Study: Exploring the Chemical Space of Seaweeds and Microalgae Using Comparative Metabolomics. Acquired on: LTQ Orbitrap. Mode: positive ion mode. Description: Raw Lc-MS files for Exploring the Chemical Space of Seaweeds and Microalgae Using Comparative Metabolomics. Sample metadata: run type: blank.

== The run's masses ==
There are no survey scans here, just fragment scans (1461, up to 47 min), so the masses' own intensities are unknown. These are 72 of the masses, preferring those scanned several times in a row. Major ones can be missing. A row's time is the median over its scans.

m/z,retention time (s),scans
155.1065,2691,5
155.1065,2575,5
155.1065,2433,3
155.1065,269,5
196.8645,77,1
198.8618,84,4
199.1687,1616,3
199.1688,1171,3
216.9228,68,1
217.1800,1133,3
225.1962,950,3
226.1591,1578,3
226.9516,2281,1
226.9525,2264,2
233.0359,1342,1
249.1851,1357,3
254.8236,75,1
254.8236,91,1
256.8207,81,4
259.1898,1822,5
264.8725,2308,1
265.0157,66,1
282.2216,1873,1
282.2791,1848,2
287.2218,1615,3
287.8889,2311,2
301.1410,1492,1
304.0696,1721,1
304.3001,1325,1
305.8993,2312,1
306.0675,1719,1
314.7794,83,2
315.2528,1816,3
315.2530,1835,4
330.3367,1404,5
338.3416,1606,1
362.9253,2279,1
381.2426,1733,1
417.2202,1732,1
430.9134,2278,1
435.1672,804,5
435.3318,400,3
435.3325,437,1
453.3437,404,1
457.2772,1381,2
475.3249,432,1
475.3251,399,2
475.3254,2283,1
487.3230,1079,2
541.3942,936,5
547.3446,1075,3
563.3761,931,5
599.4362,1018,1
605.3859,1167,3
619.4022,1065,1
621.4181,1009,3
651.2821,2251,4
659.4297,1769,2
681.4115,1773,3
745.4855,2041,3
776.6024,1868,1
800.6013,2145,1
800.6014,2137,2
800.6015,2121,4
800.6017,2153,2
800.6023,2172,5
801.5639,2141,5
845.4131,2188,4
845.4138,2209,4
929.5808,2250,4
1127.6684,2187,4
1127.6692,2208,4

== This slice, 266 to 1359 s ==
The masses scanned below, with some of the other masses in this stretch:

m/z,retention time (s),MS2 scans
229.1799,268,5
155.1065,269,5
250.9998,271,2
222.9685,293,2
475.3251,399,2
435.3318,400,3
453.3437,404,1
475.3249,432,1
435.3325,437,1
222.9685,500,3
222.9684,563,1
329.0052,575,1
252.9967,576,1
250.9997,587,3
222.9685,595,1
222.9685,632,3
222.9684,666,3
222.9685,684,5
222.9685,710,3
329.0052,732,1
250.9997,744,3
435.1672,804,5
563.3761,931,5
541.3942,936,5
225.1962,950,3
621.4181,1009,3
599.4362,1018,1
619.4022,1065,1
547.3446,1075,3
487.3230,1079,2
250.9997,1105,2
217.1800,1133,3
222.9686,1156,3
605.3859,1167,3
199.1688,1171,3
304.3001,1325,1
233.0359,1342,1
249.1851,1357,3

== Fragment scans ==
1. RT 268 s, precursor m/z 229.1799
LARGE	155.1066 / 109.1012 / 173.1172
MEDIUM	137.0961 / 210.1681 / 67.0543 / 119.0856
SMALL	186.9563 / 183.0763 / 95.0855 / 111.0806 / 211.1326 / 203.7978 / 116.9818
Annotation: C13H25O3+; most likely C13H24O3 as [M+H]+. No structure assigned. (p = 0.72).
Fragment ions:
  67.0543 C5H7+ (C8H18O3 lost)
  95.0855 C7H11+ (C6H14O3 lost)
  109.1012 C8H13+ (C5H12O3 lost)
  119.0856 C9H11+
  155.1066 C9H15O2+ (C4H10O lost)
  173.1172 C9H17O3+ (C4H8 lost)

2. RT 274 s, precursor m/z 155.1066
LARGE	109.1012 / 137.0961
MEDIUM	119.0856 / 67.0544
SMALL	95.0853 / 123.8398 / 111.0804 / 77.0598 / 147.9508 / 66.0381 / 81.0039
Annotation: Ion formula C9H15O2+; adduct and structure open. (p = 1.00).
Fragment ions:
  67.0544 C5H7+ (C4H8O2 lost)
  77.0598 C3H9O2+ (C6H6 lost)
  95.0853 C7H11+ (C2H4O2 lost)
  109.1012 C8H13+ (CH2O2 lost)
  111.0804 C7H11O+ (C2H4O lost)
  119.0856 C9H11+ (2 H2O lost)
  137.0961 C9H13O+ (H2O lost)

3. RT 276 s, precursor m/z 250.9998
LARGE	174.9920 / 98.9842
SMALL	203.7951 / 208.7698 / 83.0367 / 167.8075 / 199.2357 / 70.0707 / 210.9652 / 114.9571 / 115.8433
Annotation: Tentative formulas, best first: C5H8N4O4PS+, score 0.16.

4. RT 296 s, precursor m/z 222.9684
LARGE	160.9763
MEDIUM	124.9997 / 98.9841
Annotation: Best ion formula, uncertain: C4H10Cl2O4P+. (p = 0.71) Likely class: Organic phosphoric acids and derivatives. May be an in-source fragment.

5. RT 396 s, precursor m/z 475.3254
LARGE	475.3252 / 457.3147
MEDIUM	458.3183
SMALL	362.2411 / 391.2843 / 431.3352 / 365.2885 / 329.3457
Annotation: C24H44N4NaO4+; most likely C24H44N4O4 as [M+Na]+. No structure assigned. (p = 0.89).
Ranked candidates for C24H44N4O4 [M+Na]+:
  O=C1CCCCCNC(=O)CCCCCNC(=O)CCCCCNC(=O)CCCCCN1: 25%
  CC(C)CC1NC(=O)C(CC(C)C)NC(=O)C(CC(C)C)NC(=O)C(CC(C)C)NC1=O: 16%
  O=C1CCCCC(=O)NCCCCCCNC(=O)CCCCC(=O)NCCCCCCN1: 4%
  not listed: 55%
Fragment ions:
  362.2411 C18H33N3NaO3+ (C6H11NO lost)
  365.2885 C18H38N4NaO2+ (C6H6O2 lost)
  431.3352 C23H44N4NaO2+ (CO2 lost)
  457.3147 C24H42N4NaO3+ (H2O lost)
  475.3252 C24H44N4NaO4+ (precursor)

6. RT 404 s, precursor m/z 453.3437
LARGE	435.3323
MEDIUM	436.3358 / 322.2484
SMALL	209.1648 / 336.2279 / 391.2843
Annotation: Comes out with scan 5, and the two masses fit one molecule, C24H44N4O4, as [M+Na]+ there and [M+H]+ here. [M+H]+ of C24H44N4O4; best candidate, uncertain: O=C1CCCCCNC(=O)CCCCCNC(=O)CCCCCNC(=O)CCCCCN1. (p = 0.64). Likely class: Lactams.
Ranked candidates for C24H44N4O4 [M+H]+:
  O=C1CCCCCNC(=O)CCCCCNC(=O)CCCCCNC(=O)CCCCCN1: 64%
  not listed: 36%
Fragment ions:
  209.1648 C12H21N2O+
  322.2484 C18H32N3O2+ (C6H13NO2 lost)
  435.3323 C24H43N4O3+ (H2O lost)

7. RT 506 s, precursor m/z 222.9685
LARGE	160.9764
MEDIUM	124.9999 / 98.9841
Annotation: Best ion formula, uncertain: C4H10Cl2O4P+. (p = 0.71) Likely class: Organic phosphoric acids and derivatives. May be an in-source fragment.

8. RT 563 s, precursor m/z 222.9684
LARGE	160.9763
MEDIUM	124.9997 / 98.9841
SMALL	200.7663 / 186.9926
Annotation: Best ion formula, uncertain: C4H10Cl2O4P+. (p = 0.71) Likely class: Organic phosphoric acids and derivatives. May be an in-source fragment.

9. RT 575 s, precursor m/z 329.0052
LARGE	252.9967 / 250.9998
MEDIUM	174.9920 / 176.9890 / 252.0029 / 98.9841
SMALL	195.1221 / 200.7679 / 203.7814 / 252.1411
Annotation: Best ion formula, uncertain: C9H19Cl3O4P+. The selected precursor is its M+2 isotope peak.

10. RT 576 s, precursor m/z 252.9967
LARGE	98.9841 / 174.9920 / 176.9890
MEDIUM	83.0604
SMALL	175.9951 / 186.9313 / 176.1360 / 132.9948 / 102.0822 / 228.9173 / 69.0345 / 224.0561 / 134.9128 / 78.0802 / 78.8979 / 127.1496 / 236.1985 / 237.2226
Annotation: Unassigned.

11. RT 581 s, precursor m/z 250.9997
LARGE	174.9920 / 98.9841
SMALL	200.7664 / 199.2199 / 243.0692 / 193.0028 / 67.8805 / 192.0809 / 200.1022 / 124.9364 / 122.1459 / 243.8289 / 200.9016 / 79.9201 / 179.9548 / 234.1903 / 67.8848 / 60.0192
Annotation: Best ion formula, uncertain: C6H14Cl2O4P+. (p = 0.52).
Ranked candidates for C6H13Cl2O4P [M+H]+:
  Bis-(1-chloro-2-propyl) phosphate, CC(CCl)OP(=O)(O)OC(C)CCl: 43%
  not listed: 57%

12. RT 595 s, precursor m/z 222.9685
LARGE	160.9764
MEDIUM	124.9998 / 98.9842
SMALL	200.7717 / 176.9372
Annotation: Best ion formula, uncertain: C4H10Cl2O4P+. (p = 0.71) Likely class: Organic phosphoric acids and derivatives. May be an in-source fragment.

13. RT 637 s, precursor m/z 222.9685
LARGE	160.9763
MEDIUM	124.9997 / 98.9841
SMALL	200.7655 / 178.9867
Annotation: Ion formula C4H10Cl2O4P+; adduct and structure open. May be an in-source fragment. (p = 0.95)

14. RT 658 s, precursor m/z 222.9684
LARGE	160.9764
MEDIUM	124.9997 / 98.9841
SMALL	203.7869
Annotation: Best ion formula, uncertain: C4H10Cl2O4P+. (p = 0.71) Likely class: Organic phosphoric acids and derivatives. May be an in-source fragment.

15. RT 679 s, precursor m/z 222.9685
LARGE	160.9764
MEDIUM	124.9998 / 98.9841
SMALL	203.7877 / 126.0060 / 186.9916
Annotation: Best ion formula, uncertain: C4H10Cl2O4P+. (p = 0.71) Likely class: Organic phosphoric acids and derivatives. May be an in-source fragment.

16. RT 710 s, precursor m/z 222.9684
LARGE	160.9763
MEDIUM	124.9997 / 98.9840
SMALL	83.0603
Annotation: Ion formula C4H10Cl2O4P+; adduct and structure open. May be an in-source fragment. (p = 0.95)

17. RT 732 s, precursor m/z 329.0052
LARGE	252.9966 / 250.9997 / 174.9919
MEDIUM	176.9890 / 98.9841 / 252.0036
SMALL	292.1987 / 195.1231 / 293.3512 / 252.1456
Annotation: Best ion formula, uncertain: C9H19Cl3O4P+. The selected precursor is its M+2 isotope peak.

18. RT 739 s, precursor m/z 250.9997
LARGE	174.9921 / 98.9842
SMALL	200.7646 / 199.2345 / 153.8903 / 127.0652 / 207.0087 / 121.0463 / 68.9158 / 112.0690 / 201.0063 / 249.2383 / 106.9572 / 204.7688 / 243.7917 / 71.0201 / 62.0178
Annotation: Ion formula C6H14Cl2O4P+; adduct and structure open. May be an in-source fragment. (p = 0.96)

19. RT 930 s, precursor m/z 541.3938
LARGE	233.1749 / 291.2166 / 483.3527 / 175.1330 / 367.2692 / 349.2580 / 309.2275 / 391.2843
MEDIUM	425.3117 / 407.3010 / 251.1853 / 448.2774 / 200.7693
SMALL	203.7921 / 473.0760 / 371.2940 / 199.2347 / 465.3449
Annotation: [M+H]+ of C27H56O10, probably PPG (9), CC(O)COC(C)COC(C)COC(C)COC(C)COC(C)COC(C)COC(C)COC(C)CO. (p = 0.73).
Ranked candidates for C27H56O10 [M+H]+:
  PPG (9), CC(O)COC(C)COC(C)COC(C)COC(C)COC(C)COC(C)COC(C)COC(C)CO: 73%
  not listed: 27%
Fragment ions:
  175.1330 C9H19O3+
  233.1749 C12H25O4+
  251.1853 C12H27O5+
  291.2166 C15H31O5+
  309.2275 C15H33O6+
  349.2580 C18H37O6+ (C9H20O4 lost)
  367.2692 C18H39O7+ (C9H18O3 lost)
  407.3010 C21H43O7+ (C6H14O3 lost)
  425.3117 C21H45O8+ (C6H12O2 lost)
  483.3527 C24H51O9+ (C3H6O lost)

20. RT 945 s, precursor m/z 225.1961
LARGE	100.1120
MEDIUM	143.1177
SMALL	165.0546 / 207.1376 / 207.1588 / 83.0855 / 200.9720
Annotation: [M+H]+ of C13H24N2O, probably Dicyclohexylurea, O=C(NC1CCCCC1)NC1CCCCC1. This scan alone may not settle the call. (p = 0.74).
Ranked candidates for C13H24N2O [M+H]+:
  Dicyclohexylurea, O=C(NC1CCCCC1)NC1CCCCC1: 74%
  not listed: 26%
Fragment ions:
  83.0855 C6H11+ from *C1CCCCC1
  100.1120 C6H14N+ from *NC1CCCCC1
  143.1177 C7H15N2O+ from *NC(=O)NC1CCCCC1

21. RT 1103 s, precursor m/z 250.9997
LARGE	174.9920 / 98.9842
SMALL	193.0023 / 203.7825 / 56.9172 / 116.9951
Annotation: Best ion formula, uncertain: C6H14Cl2O4P+. (p = 0.52).
Ranked candidates for C6H13Cl2O4P [M+H]+:
  Bis-(1-chloro-2-propyl) phosphate, CC(CCl)OP(=O)(O)OC(C)CCl: 43%
  not listed: 57%

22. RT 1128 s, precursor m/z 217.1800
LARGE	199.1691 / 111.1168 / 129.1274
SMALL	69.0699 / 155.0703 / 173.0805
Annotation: C12H25O3+; most likely C12H24O3 as [M+H]+. No structure assigned. (p = 0.99).
Ranked candidates for C12H24O3 [M+H]+:
  CC(C)C(=O)OCC(C)(C)C(O)C(C)C: 10%
  3-hydroxy-2,4,4-trimethylpentyl 2-methylpropanoate, CC(C)C(=O)OCC(C)C(O)C(C)(C)C: 3%
  not listed: 87%
Fragment ions:
  69.0699 C5H9+ (C7H16O3 lost)
  111.1168 C8H15+ (C4H10O3 lost)
  129.1274 C8H17O+ (C4H8O2 lost)
  199.1691 C12H23O2+ (H2O lost)

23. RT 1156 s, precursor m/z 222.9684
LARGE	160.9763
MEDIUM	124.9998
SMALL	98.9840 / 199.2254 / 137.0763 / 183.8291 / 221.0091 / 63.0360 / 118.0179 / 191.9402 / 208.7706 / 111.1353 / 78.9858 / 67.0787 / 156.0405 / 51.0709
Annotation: Best ion formula, uncertain: C4H10Cl2O4P+. (p = 0.71) Likely class: Organic phosphoric acids and derivatives. May be an in-source fragment.

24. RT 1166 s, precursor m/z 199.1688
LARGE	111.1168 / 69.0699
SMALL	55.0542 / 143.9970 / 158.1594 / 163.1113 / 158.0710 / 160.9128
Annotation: Ion formula C12H23O2+; adduct and structure open. (p = 0.92).
Fragment ions:
  69.0699 C5H9+ (C7H14O2 lost)
  111.1168 C8H15+ (C4H8O2 lost)

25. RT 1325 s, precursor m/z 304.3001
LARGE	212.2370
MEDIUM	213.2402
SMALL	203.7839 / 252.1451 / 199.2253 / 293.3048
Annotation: Ion formula C21H38N+; adduct and structure open. (p = 0.97). Likely class: Benzene and substituted derivatives.
Fragment ions:
  212.2370 C14H30N+ (C7H8 lost)

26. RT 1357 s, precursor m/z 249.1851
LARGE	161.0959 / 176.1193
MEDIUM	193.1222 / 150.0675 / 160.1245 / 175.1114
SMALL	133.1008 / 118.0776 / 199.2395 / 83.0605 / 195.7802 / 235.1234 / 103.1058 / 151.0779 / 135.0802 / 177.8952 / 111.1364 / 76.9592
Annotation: Ion formula C16H25O2+; adduct and structure open. (p = 0.96).
Fragment ions:
  133.1008 C10H13+ (C6H12O2 lost)
  150.0675 C9H10O2+•
  160.1245 C12H16+•
  161.0959 C11H13O+ (C5H12O lost)
  175.1114 C12H15O+ (C4H10O lost)
  176.1193 C12H16O+•
  193.1222 C12H17O2+ (C4H8 lost)

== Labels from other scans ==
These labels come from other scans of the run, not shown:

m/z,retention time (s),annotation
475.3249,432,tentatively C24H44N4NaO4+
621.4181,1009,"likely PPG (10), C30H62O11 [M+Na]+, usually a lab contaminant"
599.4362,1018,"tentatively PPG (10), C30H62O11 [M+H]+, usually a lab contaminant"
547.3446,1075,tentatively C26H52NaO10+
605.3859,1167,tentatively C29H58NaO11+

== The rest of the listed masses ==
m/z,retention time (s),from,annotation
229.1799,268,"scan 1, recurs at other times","probably C13H24O3 [M+H]+ (perhaps background, or a peak's tail)"
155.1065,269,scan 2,C9H15O2+
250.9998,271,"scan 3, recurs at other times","unassigned (perhaps background, or a peak's tail)"
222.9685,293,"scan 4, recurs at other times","tentatively C4H10Cl2O4P+ (perhaps background, or a peak's tail)"
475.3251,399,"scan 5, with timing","probably [M+Na]+ of the molecule that gives 453.3437 (tentatively O=C1CCCCCNC(=O)CCCCCNC(=O)CCCCCNC(=O)CCCCCN1), usually a lab contaminant"
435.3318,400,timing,"probably [M+H-H2O]+ of the molecule that gives 453.3437 (tentatively O=C1CCCCCNC(=O)CCCCCNC(=O)CCCCCNC(=O)CCCCCN1), usually a lab contaminant"
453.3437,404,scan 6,"tentatively O=C1CCCCCNC(=O)CCCCCNC(=O)CCCCCNC(=O)CCCCCN1, C24H44N4O4 [M+H]+, usually a lab contaminant"
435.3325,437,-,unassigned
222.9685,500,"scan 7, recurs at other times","tentatively C4H10Cl2O4P+ (perhaps background, or a peak's tail)"
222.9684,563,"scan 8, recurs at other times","tentatively C4H10Cl2O4P+ (perhaps background, or a peak's tail)"
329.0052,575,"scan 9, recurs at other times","perhaps an isotope peak of C9H19Cl3O4P+ (perhaps background, or a peak's tail)"
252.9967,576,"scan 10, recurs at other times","unassigned (perhaps background, or a peak's tail)"
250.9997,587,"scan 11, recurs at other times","tentatively C6H14Cl2O4P+ (perhaps background, or a peak's tail)"
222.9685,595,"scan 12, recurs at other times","tentatively C4H10Cl2O4P+ (perhaps background, or a peak's tail)"
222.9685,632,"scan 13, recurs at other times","probably C4H10Cl2O4P+ (perhaps background, or a peak's tail)"
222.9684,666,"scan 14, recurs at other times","tentatively C4H10Cl2O4P+ (perhaps background, or a peak's tail)"
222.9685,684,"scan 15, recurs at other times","tentatively C4H10Cl2O4P+ (perhaps background, or a peak's tail)"
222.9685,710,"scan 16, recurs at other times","probably C4H10Cl2O4P+ (perhaps background, or a peak's tail)"
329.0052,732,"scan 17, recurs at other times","perhaps an isotope peak of C9H19Cl3O4P+ (perhaps background, or a peak's tail)"
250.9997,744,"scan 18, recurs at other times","probably C6H14Cl2O4P+ (perhaps background, or a peak's tail)"
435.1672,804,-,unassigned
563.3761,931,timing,"probably [M+Na]+ of the molecule that gives 541.3942 (likely PPG (9)), usually a lab contaminant"
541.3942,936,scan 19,"likely PPG (9), C27H56O10 [M+H]+, usually a lab contaminant"
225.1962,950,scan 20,"likely Dicyclohexylurea, C13H24N2O [M+H]+, usually a lab contaminant"
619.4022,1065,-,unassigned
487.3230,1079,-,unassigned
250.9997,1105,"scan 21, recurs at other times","tentatively C6H14Cl2O4P+ (perhaps background, or a peak's tail)"
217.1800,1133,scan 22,probably C12H24O3 [M+H]+
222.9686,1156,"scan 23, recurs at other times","tentatively C4H10Cl2O4P+ (perhaps background, or a peak's tail)"
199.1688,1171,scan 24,C12H23O2+
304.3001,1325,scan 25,C21H38N+
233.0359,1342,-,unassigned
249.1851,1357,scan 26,C16H25O2+

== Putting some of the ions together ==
- At 404 s, 3 masses probably come from one molecule, tentatively O=C1CCCCCNC(=O)CCCCCNC(=O)CCCCCNC(=O)CCCCCN1 (C24H44N4O4), usually a lab contaminant: 453.3437 [M+H]+, 475.3251 [M+Na]+ and 435.3318 [M+H-H2O]+.
- At 936 s, 2 masses probably come from one molecule, likely PPG (9) (C27H56O10), usually a lab contaminant: 541.3942 [M+H]+ and 563.3761 [M+Na]+.